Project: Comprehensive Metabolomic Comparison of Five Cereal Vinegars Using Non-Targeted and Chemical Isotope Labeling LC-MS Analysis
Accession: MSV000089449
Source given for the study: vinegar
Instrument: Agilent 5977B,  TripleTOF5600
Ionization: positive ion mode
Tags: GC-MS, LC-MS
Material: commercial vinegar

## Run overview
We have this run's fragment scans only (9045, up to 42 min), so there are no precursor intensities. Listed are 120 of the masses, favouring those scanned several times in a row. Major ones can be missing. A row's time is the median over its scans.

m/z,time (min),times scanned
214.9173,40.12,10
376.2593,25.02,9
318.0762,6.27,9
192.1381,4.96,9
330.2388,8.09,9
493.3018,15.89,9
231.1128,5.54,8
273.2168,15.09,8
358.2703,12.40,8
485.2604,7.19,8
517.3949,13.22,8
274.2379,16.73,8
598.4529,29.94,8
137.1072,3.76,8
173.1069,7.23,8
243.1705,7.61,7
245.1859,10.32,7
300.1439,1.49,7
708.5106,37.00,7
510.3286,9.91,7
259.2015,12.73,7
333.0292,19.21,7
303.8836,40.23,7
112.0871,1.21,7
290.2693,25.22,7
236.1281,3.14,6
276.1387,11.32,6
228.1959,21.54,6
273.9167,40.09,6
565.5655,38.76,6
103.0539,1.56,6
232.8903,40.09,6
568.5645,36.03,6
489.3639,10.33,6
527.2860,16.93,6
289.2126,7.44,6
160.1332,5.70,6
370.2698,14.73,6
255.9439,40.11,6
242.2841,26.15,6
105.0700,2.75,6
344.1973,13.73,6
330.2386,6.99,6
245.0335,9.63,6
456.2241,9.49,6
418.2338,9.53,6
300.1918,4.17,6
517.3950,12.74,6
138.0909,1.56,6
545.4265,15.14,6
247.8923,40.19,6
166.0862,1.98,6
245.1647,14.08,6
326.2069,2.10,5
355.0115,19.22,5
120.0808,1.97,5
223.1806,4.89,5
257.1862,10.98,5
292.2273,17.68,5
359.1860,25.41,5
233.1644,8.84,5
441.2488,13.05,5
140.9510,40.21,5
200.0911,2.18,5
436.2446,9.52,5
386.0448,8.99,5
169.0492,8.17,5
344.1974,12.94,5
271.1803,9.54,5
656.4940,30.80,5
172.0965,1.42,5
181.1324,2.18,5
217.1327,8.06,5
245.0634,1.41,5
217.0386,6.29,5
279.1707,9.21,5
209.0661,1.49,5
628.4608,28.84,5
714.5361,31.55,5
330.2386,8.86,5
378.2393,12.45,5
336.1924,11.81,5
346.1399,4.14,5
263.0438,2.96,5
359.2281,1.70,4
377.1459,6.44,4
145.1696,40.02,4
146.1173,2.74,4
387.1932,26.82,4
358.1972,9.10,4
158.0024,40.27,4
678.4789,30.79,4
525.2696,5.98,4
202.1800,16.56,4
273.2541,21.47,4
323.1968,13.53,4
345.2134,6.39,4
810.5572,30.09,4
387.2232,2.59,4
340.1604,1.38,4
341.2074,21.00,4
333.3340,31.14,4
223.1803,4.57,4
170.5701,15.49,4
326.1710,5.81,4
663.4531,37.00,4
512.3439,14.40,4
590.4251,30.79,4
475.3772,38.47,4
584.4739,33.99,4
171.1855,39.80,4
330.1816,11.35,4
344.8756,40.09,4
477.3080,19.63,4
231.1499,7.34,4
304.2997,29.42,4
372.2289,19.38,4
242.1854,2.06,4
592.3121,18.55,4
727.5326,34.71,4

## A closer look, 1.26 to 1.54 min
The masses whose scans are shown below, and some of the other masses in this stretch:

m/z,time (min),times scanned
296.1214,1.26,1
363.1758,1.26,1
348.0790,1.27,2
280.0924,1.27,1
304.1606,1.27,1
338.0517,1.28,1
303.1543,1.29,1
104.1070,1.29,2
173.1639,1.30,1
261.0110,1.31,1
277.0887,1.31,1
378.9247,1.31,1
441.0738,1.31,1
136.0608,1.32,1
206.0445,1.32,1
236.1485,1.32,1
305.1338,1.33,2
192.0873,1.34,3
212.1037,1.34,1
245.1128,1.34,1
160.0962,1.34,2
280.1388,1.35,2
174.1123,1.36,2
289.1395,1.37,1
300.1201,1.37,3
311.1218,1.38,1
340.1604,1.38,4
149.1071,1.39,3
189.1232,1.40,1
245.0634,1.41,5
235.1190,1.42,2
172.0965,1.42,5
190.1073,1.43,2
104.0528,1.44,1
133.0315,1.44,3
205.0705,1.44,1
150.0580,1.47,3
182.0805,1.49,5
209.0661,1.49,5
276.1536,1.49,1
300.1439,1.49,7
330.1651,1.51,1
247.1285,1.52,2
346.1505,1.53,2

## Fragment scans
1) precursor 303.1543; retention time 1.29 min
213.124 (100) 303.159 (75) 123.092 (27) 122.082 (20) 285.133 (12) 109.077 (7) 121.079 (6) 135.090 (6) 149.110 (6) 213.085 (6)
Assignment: Losses from the precursor: C6H12O6 to 123.092. Small ions: 123.092 C7H11N2+, 122.082 C4H12NO3+, 109.077 C6H9N2+.

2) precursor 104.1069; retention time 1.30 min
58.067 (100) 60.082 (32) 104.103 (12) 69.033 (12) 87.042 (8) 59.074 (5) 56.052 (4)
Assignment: The ion is C5H14NO+. A better scan would help confirm this. Much of the strong signal is not assigned to this ion.

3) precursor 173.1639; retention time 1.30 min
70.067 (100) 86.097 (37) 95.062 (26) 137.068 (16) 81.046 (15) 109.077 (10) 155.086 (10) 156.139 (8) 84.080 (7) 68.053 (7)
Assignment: Small ions: 86.097 C5H12N+.

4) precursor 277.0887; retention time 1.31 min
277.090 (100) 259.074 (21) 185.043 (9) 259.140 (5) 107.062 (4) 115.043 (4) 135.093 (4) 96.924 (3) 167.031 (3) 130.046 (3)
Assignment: No annotation.

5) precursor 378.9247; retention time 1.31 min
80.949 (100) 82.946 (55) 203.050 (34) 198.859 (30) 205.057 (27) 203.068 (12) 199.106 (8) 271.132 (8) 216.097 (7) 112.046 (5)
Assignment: Likely inorganic or metal-containing ion.

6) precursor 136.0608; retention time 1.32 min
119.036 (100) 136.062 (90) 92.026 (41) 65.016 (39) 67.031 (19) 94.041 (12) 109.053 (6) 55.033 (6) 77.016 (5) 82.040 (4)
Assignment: The ion is C5H6N5+. May be an in-source fragment.

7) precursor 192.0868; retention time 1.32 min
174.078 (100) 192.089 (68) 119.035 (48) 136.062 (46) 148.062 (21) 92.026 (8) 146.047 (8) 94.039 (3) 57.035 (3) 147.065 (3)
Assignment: Likely formula C8H9N5O ([M+H]+, ion C8H10N5O+). Class: Imidazopyrimidines.
Annotated peaks: m/z 192.089 C8H10N5O+ (precursor); m/z 174.078 C8H8N5+ (H2O lost); m/z 148.062 C6H6N5+ (C2H4O lost); m/z 146.047 C6H4N5+ (C2H6O lost); m/z 136.062 C5H6N5+ (C3H4O lost); m/z 119.035 C5H3N4+ (C3H7NO lost)

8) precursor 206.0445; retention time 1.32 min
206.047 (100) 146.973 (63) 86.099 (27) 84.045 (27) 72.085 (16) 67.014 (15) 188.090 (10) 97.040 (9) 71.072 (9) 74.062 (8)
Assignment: Best ion formula, uncertain: C5H13NNaO4S+. The call may need more than this one scan.
Annotated peaks: m/z 206.047 C5H13NNaO4S+ (precursor); m/z 146.973 C2H4NaO4S+ (C3H9N lost); m/z 84.045 C4H6NO+
Chance of each structure for C5H13NO4S [M+Na]+: choline sulfate, C[N+](C)(C)CCOS(=O)(=O)[O-]: 0.50; something else: 0.50

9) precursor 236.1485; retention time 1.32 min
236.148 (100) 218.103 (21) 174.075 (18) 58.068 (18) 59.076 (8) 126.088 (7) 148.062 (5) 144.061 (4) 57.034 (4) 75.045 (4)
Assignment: Best ion formula, uncertain: C10H22NO5+. The call may need more than this one scan.

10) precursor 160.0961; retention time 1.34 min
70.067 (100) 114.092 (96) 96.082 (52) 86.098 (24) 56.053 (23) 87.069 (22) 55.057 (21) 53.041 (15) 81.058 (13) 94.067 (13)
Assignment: The ion is C7H14NO3+. Much of the strong signal is not assigned to this ion.

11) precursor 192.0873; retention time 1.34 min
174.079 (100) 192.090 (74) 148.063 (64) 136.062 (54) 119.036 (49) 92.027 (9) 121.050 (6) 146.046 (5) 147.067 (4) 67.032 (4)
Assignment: Likely formula C8H9N5O ([M+H]+, ion C8H10N5O+). Class: Imidazopyrimidines.
Annotated peaks: m/z 192.090 C8H10N5O+ (precursor); m/z 174.079 C8H8N5+ (H2O lost); m/z 148.063 C6H6N5+ (C2H4O lost); m/z 147.067 C7H7N4+ (CH3NO lost); m/z 146.046 C6H4N5+ (C2H6O lost); m/z 136.062 C5H6N5+ (C3H4O lost); m/z 121.050 C5H5N4+ (C3H5NO lost); m/z 119.036 C5H3N4+ (C3H7NO lost)

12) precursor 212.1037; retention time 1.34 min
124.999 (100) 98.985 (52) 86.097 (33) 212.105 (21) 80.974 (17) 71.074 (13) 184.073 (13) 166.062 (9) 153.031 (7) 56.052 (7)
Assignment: Likely formula C7H19NO4P ([M]+, ion C7H19NO4P+). Class: Organic phosphoric acids and derivatives.
Annotated peaks: m/z 212.105 C7H19NO4P+ (precursor); m/z 184.073 C5H15NO4P+ (C2H4 lost); m/z 153.031 C4H10O4P+ (C3H9N lost); m/z 124.999 C2H6O4P+ (C5H13N lost); m/z 98.985 H4O4P+ (C7H15N lost); m/z 86.097 C5H12N+ (C2H7O4P lost); m/z 80.974 H2O3P+ (C7H17NO lost)
Chance of each structure for C7H19NO4P [M]+: 2-[ethoxy(hydroxy)phosphoryl]oxyethyl-trimethylazanium, CCOP(=O)(O)OCC[N+](C)(C)C: 0.34; something else: 0.66

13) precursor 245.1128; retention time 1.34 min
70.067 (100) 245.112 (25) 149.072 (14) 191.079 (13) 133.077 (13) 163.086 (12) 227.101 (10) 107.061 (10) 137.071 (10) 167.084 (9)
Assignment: Best ion formula, uncertain: C10H17N2O5+.

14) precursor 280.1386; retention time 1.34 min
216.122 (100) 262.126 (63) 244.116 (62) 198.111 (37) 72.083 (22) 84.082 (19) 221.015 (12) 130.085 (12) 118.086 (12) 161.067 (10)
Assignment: Losses from the precursor: C6H10O5 to 118.086. Small ions: 118.086 C5H12NO2+, 84.082 C5H10N+.

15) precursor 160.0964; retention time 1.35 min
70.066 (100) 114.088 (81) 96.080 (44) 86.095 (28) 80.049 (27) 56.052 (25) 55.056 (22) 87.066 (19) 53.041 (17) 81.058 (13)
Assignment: The ion is C7H14NO3+.
Annotated peaks: m/z 96.080 C6H10N+ (CH2O2 + H2O lost); m/z 86.095 C5H12N+ (C2H2O3 lost); m/z 80.049 C5H6N+; m/z 70.066 C4H8N+ (C3H6O3 lost)

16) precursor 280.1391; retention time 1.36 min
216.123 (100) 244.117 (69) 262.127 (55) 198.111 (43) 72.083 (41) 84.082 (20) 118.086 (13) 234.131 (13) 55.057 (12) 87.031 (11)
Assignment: Likely formula C11H21NO7 ([M+H]+, ion C11H22NO7+). Class: Carboxylic acids and derivatives.
Annotated peaks: m/z 262.127 C11H20NO6+ (H2O lost); m/z 244.117 C11H18NO5+ (2 H2O lost); m/z 216.123 C10H18NO4+ (CH2O2 + H2O lost); m/z 118.086 C5H12NO2+ (C6H10O5 lost); m/z 84.082 C5H10N+ (C6H12O7 lost)
Chance of each structure for C11H21NO7 [M+H]+: CC(C)C(NCC(=O)C(O)C(O)C(O)CO)C(=O)O: 0.22; N-(1-Deoxy-1-fructosyl)valine, CC(C)C(NCC1(O)OC(CO)C(O)C1O)C(=O)O: 0.20; N-(1-deoxy-fructopyranos-1-yl)-valine betaine, CC(C)C(NCC1(O)OCC(O)C(O)C1O)C(=O)O: 0.19; CC(C)C(NC(C=O)C(O)C(O)C(O)CO)C(=O)O: 0.08; something else: 0.31

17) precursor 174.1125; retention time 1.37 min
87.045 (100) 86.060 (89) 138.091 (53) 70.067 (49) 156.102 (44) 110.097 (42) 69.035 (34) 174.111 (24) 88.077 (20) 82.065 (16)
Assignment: Likely formula C8H15NO3 ([M+H]+, ion C8H16NO3+).
Annotated peaks: m/z 174.111 C8H16NO3+ (precursor); m/z 156.102 C8H14NO2+ (H2O lost); m/z 138.091 C8H12NO+ (2 H2O lost); m/z 110.097 C7H12N+ (CH2O2 + H2O lost); m/z 88.077 C4H10NO+ (C4H6O2 lost); m/z 87.045 C4H7O2+ (C4H9NO lost); m/z 86.060 C4H8NO+ (C4H8O2 lost); m/z 82.065 C5H8N+ (C3H8O3 lost); m/z 69.035 C4H5O+ (C4H11NO2 lost)
Chance of each structure for C8H15NO3 [M+H]+: 4-[[1-(hydroxymethyl)cyclopropyl]amino]butanoic acid, O=C(O)CCCNC1(CO)CC1: 0.10; something else: 0.90

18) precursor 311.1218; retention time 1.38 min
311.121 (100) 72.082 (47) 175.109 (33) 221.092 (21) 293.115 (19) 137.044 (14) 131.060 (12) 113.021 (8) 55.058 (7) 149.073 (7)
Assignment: Likely formula C12H20N2O6 ([M+Na]+, ion C12H20N2NaO6+). Class: Diazines. This ion alone may not settle the call.
Annotated peaks: m/z 311.121 C12H20N2NaO6+ (precursor); m/z 221.092 C11H13N2O3+; m/z 137.044 C4H9O5+ (C8H11N2NaO lost); m/z 131.060 C8H7N2+; m/z 113.021 C3H6NaO3+ (C9H14N2O3 lost)

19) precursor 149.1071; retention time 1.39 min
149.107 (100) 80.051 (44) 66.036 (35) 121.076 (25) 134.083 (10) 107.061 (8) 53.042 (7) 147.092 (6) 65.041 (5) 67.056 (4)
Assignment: Likely formula C9H12N2 ([M+H]+, ion C9H13N2+).
Annotated peaks: m/z 149.107 C9H13N2+ (precursor); m/z 134.083 C8H10N2+•; m/z 121.076 C7H9N2+ (C2H4 lost); m/z 107.061 C6H7N2+ (C3H6 lost); m/z 80.051 C5H6N+ (C4H7N lost)

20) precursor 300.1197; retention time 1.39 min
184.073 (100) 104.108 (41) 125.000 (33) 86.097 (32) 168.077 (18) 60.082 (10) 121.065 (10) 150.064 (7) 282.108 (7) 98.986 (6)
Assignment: Probably LPC 2:0, C10H22NO7P, as [M+H]+.
Annotated peaks: m/z 184.073 C5H15NO4P+ (C5H8O3 lost); m/z 125.000 C2H6O4P+ (C8H17NO3 lost); m/z 121.065 C8H9O+; m/z 104.108 C5H14NO+ (C5H9O6P lost); m/z 86.097 C5H12N+

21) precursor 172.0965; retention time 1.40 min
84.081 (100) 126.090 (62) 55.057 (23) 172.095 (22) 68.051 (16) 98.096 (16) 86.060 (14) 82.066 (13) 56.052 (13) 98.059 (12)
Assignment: The ion is C8H14NO3+.
Annotated peaks: m/z 172.095 C8H14NO3+ (precursor); m/z 126.090 C7H12NO+ (CH2O2 lost); m/z 98.096 C6H12N+ (C2H2O3 lost); m/z 98.059 C5H8NO+ (C3H6O2 lost); m/z 86.060 C4H8NO+ (C4H6O2 lost); m/z 84.081 C5H10N+ (C3H4O3 lost); m/z 82.066 C5H8N+ (C3H6O3 lost); m/z 68.051 C4H6N+ (C4H8O3 lost)

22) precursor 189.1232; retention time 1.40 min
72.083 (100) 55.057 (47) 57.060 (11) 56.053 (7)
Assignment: Best ion formula, uncertain: C8H17N2O3+. This ion alone may not settle the call. Much of the strong signal is not assigned to this ion.

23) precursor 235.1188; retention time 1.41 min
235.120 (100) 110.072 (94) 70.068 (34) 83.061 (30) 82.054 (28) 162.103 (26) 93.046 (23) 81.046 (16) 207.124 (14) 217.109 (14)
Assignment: Putatively Cyclo(his-pro) (C11H14N4O2, [M+H]+): O=C1NC(Cc2cnc[nH]2)C(=O)N2CCCC12. (Organic acids and derivatives / Carboxylic acids and derivatives).
Annotated peaks: m/z 235.120 C11H15N4O2+ (precursor); m/z 217.109 C11H13N4O+ (H2O lost); m/z 207.124 C10H15N4O+ (CO lost); m/z 162.103 C9H12N3+ (C2H3NO2 lost); m/z 110.072 C5H8N3+ (C6H7NO2 lost); m/z 93.046 C5H5N2+ (C6H10N2O2 lost); m/z 83.061 C4H7N2+ (C7H8N2O2 lost); m/z 81.046 C4H5N2+ (C7H10N2O2 lost)

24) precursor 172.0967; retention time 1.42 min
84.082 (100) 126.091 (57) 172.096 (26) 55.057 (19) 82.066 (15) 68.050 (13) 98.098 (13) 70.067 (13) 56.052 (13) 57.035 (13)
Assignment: Likely formula C8H13NO3 ([M+H]+, ion C8H14NO3+).
Annotated peaks: m/z 172.096 C8H14NO3+ (precursor); m/z 126.091 C7H12NO+ (CH2O2 lost); m/z 98.098 C6H12N+ (C2H2O3 lost); m/z 84.082 C5H10N+ (C3H4O3 lost); m/z 82.066 C5H8N+ (C3H6O3 lost); m/z 68.050 C4H6N+ (C4H8O3 lost)

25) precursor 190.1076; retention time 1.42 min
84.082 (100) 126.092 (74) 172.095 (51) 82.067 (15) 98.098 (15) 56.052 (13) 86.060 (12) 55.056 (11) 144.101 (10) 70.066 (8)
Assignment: The ion is C8H16NO4+.
Annotated peaks: m/z 144.101 C7H14NO2+ (CH2O2 lost); m/z 126.092 C7H12NO+ (CH2O2 + H2O lost); m/z 98.098 C6H12N+ (C2H4O4 lost); m/z 86.060 C4H8NO+ (C4H8O3 lost); m/z 84.082 C5H10N+ (C3H6O4 lost)

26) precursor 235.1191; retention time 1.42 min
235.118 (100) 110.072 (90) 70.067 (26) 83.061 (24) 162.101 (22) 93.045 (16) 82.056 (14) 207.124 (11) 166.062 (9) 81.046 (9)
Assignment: [M+H]+ of Cyclo(his-pro) (C11H14N4O2); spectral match. O=C1NC(Cc2cnc[nH]2)C(=O)N2CCCC12. Compound class: Organic acids and derivatives / Carboxylic acids and derivatives.
Annotated peaks: m/z 235.118 C11H15N4O2+ (precursor); m/z 207.124 C10H15N4O+ (CO lost); m/z 166.062 C7H8N3O2+ (C4H7N lost); m/z 110.072 C5H8N3+ (C6H7NO2 lost); m/z 93.045 C5H5N2+ (C6H10N2O2 lost); m/z 83.061 C4H7N2+ (C7H8N2O2 lost)

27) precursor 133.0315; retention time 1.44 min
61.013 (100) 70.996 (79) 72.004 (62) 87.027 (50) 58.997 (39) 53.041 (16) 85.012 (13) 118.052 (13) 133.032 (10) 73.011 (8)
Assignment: Likely formula C5H8O2S ([M+H]+, ion C5H9O2S+).
Annotated peaks: m/z 133.032 C5H9O2S+ (precursor); m/z 87.027 C4H7S+ (CH2O2 lost); m/z 85.012 C4H5S+ (CH4O2 lost); m/z 73.011 C3H5S+ (C2H4O2 lost); m/z 70.996 C3H3S+ (C2H6O2 lost)

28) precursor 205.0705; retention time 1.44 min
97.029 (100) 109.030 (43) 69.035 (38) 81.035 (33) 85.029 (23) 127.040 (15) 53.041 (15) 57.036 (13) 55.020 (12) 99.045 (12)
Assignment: Best ion formula, uncertain: C8H13O6+. The call may need more than this one scan.
Annotated peaks: m/z 127.040 C6H7O3+ (C2H6O3 lost); m/z 109.030 C6H5O2+; m/z 99.045 C5H7O2+ (C3H6O4 lost); m/z 97.029 C5H5O2+ (C3H8O4 lost); m/z 85.029 C4H5O2+ (C4H8O4 lost)
Chance of each structure: CC(=O)OC(CO)C(O)C(O)C(O)C=O as [M+H-H2O]+: 0.10; CC(=O)OC1C(O)C2COC(O2)C1O as [M+H]+: 0.06; CC(=O)OC1C2OCC(O2)C(O)C1O as [M+H]+: 0.05; (2,4,5,6-tetrahydroxy-1-oxohexan-3-yl) acetate, CC(=O)OC(C(O)C=O)C(O)C(O)CO as [M+H-H2O]+: 0.05; CC(=O)OCC1OC(O)(CO)C(O)C1O as [M+H-H2O]+: 0.04; something else: 0.70

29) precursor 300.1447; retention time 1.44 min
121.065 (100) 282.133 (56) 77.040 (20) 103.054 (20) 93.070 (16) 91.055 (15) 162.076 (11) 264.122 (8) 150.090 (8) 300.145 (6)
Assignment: Likely formula C14H21NO6 ([M+H]+, ion C14H22NO6+).
Annotated peaks: m/z 300.145 C14H22NO6+ (precursor); m/z 282.133 C14H20NO5+ (H2O lost); m/z 264.122 C14H18NO4+ (2 H2O lost); m/z 162.076 C6H12NO4+ (C8H10O2 lost); m/z 150.090 C9H12NO+ (C5H10O5 lost); m/z 121.065 C8H9O+ (C6H13NO5 lost); m/z 103.054 C8H7+ (C6H15NO6 lost); m/z 93.070 C7H9+; m/z 91.055 C7H7+
Chance of each structure for C14H21NO6 [M+H]+: Oc1ccc(CCNCC2(O)OCC(O)C(O)C2O)cc1 (in silico): 0.06; OCC1OC(O)(CNCCc2ccc(O)cc2)C(O)C1O (in silico): 0.05; something else: 0.89

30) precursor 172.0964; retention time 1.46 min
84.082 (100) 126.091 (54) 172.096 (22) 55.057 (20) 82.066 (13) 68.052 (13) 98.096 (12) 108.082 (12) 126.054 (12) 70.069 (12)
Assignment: Likely formula C8H13NO3 ([M+H]+, ion C8H14NO3+).
Annotated peaks: m/z 172.096 C8H14NO3+ (precursor); m/z 126.091 C7H12NO+ (CH2O2 lost); m/z 126.054 C6H8NO2+ (C2H6O lost); m/z 98.096 C6H12N+ (C2H2O3 lost); m/z 84.082 C5H10N+ (C3H4O3 lost); m/z 82.066 C5H8N+ (C3H6O3 lost)

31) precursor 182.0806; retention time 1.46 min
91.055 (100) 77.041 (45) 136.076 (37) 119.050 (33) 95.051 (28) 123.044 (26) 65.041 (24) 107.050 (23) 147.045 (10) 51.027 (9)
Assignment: Neutral formula C9H11NO3 ([M+H]+); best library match Tyrosine, SMILES NC(Cc1ccc(O)cc1)C(=O)O. A positional isomer or stereoisomer could give the same spectrum. Belongs to Carboxylic acids and derivatives.
Annotated peaks: m/z 147.045 C9H7O2+ (H2O + NH3 lost); m/z 136.076 C8H10NO+ tyrosine immonium; m/z 123.044 C7H7O2+ (C2H5NO lost); m/z 119.050 C8H7O+ (CH5NO2 lost); m/z 107.050 C7H7O+ hydroxybenzyl; m/z 91.055 C7H7+ benzyl/tropylium

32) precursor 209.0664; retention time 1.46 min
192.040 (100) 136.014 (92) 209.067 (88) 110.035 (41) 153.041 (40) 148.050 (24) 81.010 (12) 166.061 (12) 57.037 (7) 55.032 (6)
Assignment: Likely formula C8H8N4O3 ([M+H]+, ion C8H9N4O3+). Class: Imidazopyrimidines.
Annotated peaks: m/z 209.067 C8H9N4O3+ (precursor); m/z 192.040 C8H6N3O3+ (NH3 lost); m/z 166.061 C7H8N3O2+ (HNCO lost); m/z 153.041 C5H5N4O2+ (C3H4O lost); m/z 148.050 C7H6N3O+ (CH3NO2 lost); m/z 110.035 C4H4N3O+ (C4H5NO2 lost)

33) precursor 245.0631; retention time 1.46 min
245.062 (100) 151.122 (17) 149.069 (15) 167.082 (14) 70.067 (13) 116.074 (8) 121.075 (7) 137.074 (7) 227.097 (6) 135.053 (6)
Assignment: Unknown.

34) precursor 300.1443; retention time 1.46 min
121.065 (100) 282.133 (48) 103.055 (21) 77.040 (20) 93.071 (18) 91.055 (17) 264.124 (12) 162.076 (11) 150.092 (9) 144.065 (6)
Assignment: Likely formula C14H21NO6 ([M+H]+, ion C14H22NO6+).
Annotated peaks: m/z 282.133 C14H20NO5+ (H2O lost); m/z 264.124 C14H18NO4+ (2 H2O lost); m/z 162.076 C6H12NO4+ (C8H10O2 lost); m/z 150.092 C9H12NO+ (C5H10O5 lost); m/z 144.065 C6H10NO3+ (C8H12O3 lost); m/z 121.065 C8H9O+ (C6H13NO5 lost); m/z 103.055 C8H7+ (C6H15NO6 lost); m/z 93.071 C7H9+; m/z 91.055 C7H7+
Chance of each structure for C14H21NO6 [M+H]+: Oc1ccc(CCNCC2(O)OCC(O)C(O)C2O)cc1 (in silico): 0.06; OCC1OC(O)(CNCCc2ccc(O)cc2)C(O)C1O (in silico): 0.05; something else: 0.89

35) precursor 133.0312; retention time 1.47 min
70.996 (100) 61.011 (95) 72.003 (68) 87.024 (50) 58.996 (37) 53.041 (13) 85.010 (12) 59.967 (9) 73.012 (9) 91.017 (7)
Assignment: Likely formula C5H8O2S ([M+H]+, ion C5H9O2S+).
Annotated peaks: m/z 85.010 C4H5S+ (CH4O2 lost); m/z 73.012 C3H5S+ (C2H4O2 lost); m/z 70.996 C3H3S+ (C2H6O2 lost); m/z 61.011 C2H5S+ (C3H4O2 lost); m/z 58.996 C2H3S+ (C3H6O2 lost)

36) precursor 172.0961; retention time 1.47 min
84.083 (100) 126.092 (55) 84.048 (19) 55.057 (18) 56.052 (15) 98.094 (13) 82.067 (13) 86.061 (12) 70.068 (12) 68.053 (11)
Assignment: The ion is C8H14NO3+. This ion alone may not settle the call. Much of the strong signal is not assigned to this ion.

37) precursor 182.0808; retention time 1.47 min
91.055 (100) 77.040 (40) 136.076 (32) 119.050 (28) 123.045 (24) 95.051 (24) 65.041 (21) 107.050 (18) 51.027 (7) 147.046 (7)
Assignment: Level 2: Tyrosine | C9H11NO3 | [M+H]+ | NC(Cc1ccc(O)cc1)C(=O)O. (Organic acids and derivatives / Carboxylic acids and derivatives).
Annotated peaks: m/z 136.076 C8H10NO+ tyrosine immonium; m/z 123.045 C7H7O2+ (C2H5NO lost); m/z 119.050 C8H7O+ (CH5NO2 lost); m/z 107.050 C7H7O+ hydroxybenzyl; m/z 91.055 C7H7+ benzyl/tropylium

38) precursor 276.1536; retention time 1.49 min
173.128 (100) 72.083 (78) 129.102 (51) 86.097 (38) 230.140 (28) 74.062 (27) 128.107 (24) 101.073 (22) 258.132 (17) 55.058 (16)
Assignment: Small ions: 86.097 C5H12N+.

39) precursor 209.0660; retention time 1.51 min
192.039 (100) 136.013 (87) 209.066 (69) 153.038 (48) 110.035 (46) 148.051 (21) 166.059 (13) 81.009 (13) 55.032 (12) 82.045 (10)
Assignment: Losses from the precursor: NH3 to 192.039. Small ions: 110.035 C4H4N3O+.

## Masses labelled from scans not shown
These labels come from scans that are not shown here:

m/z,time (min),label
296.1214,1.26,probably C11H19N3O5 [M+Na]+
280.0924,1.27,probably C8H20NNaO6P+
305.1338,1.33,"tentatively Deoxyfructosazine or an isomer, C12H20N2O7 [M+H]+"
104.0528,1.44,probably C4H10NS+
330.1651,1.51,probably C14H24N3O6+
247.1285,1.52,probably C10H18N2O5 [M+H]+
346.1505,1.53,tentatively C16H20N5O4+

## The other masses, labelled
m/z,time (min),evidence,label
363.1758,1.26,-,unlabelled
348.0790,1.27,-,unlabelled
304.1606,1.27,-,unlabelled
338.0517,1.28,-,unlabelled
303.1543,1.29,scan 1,unlabelled
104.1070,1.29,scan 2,probably C5H14NO+ (the spectrum may be mixed)
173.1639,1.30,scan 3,unlabelled
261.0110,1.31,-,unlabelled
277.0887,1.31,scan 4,unlabelled
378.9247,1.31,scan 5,probably an inorganic or metal-containing ion
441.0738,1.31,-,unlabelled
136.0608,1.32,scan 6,probably C5H6N5+
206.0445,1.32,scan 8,tentatively C5H13NNaO4S+
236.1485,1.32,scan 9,tentatively C10H22NO5+
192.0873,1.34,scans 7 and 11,probably C8H9N5O [M+H]+
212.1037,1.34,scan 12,probably C7H19NO4P [M]+
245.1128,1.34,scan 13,tentatively C10H17N2O5+
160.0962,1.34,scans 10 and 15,probably C7H14NO3+ (the spectrum may be mixed)
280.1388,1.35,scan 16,probably C11H21NO7 [M+H]+
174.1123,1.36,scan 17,probably C8H15NO3 [M+H]+
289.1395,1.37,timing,probably [M+H]+ of the molecule that gives 311.1218 (C12H20N2O6)
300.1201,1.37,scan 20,"likely LPC 2:0, C10H22NO7P [M+H]+, often an added standard"
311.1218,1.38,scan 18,probably C12H20N2O6 [M+Na]+
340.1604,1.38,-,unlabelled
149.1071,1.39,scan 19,probably C9H12N2 [M+H]+
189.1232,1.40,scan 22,tentatively C8H17N2O3+ (the spectrum may be mixed)
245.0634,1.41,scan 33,unlabelled
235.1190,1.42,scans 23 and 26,"putatively Cyclo(his-pro), C11H14N4O2 [M+H]+"
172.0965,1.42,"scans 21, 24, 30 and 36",probably C8H13NO3 [M+H]+
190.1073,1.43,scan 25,C8H16NO4+
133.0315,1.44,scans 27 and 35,probably C5H8O2S [M+H]+
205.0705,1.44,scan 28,tentatively C8H13O6+
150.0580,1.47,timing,probably [M+NH4]+ of the molecule that gives 133.0315 (C5H8O2S)
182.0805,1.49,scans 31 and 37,"putatively Tyrosine, C9H11NO3 [M+H]+"
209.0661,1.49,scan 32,probably C8H8N4O3 [M+H]+
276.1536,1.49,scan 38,unlabelled
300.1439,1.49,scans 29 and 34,probably C14H21NO6 [M+H]+

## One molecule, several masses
- At 1.38 min, 2 masses probably come from one molecule, C12H20N2O6: 311.1218 [M+Na]+ and 289.1395 [M+H]+.
- At 1.44 min, 2 masses probably come from one molecule, C5H8O2S: 133.0315 [M+H]+ and 150.0580 [M+NH4]+.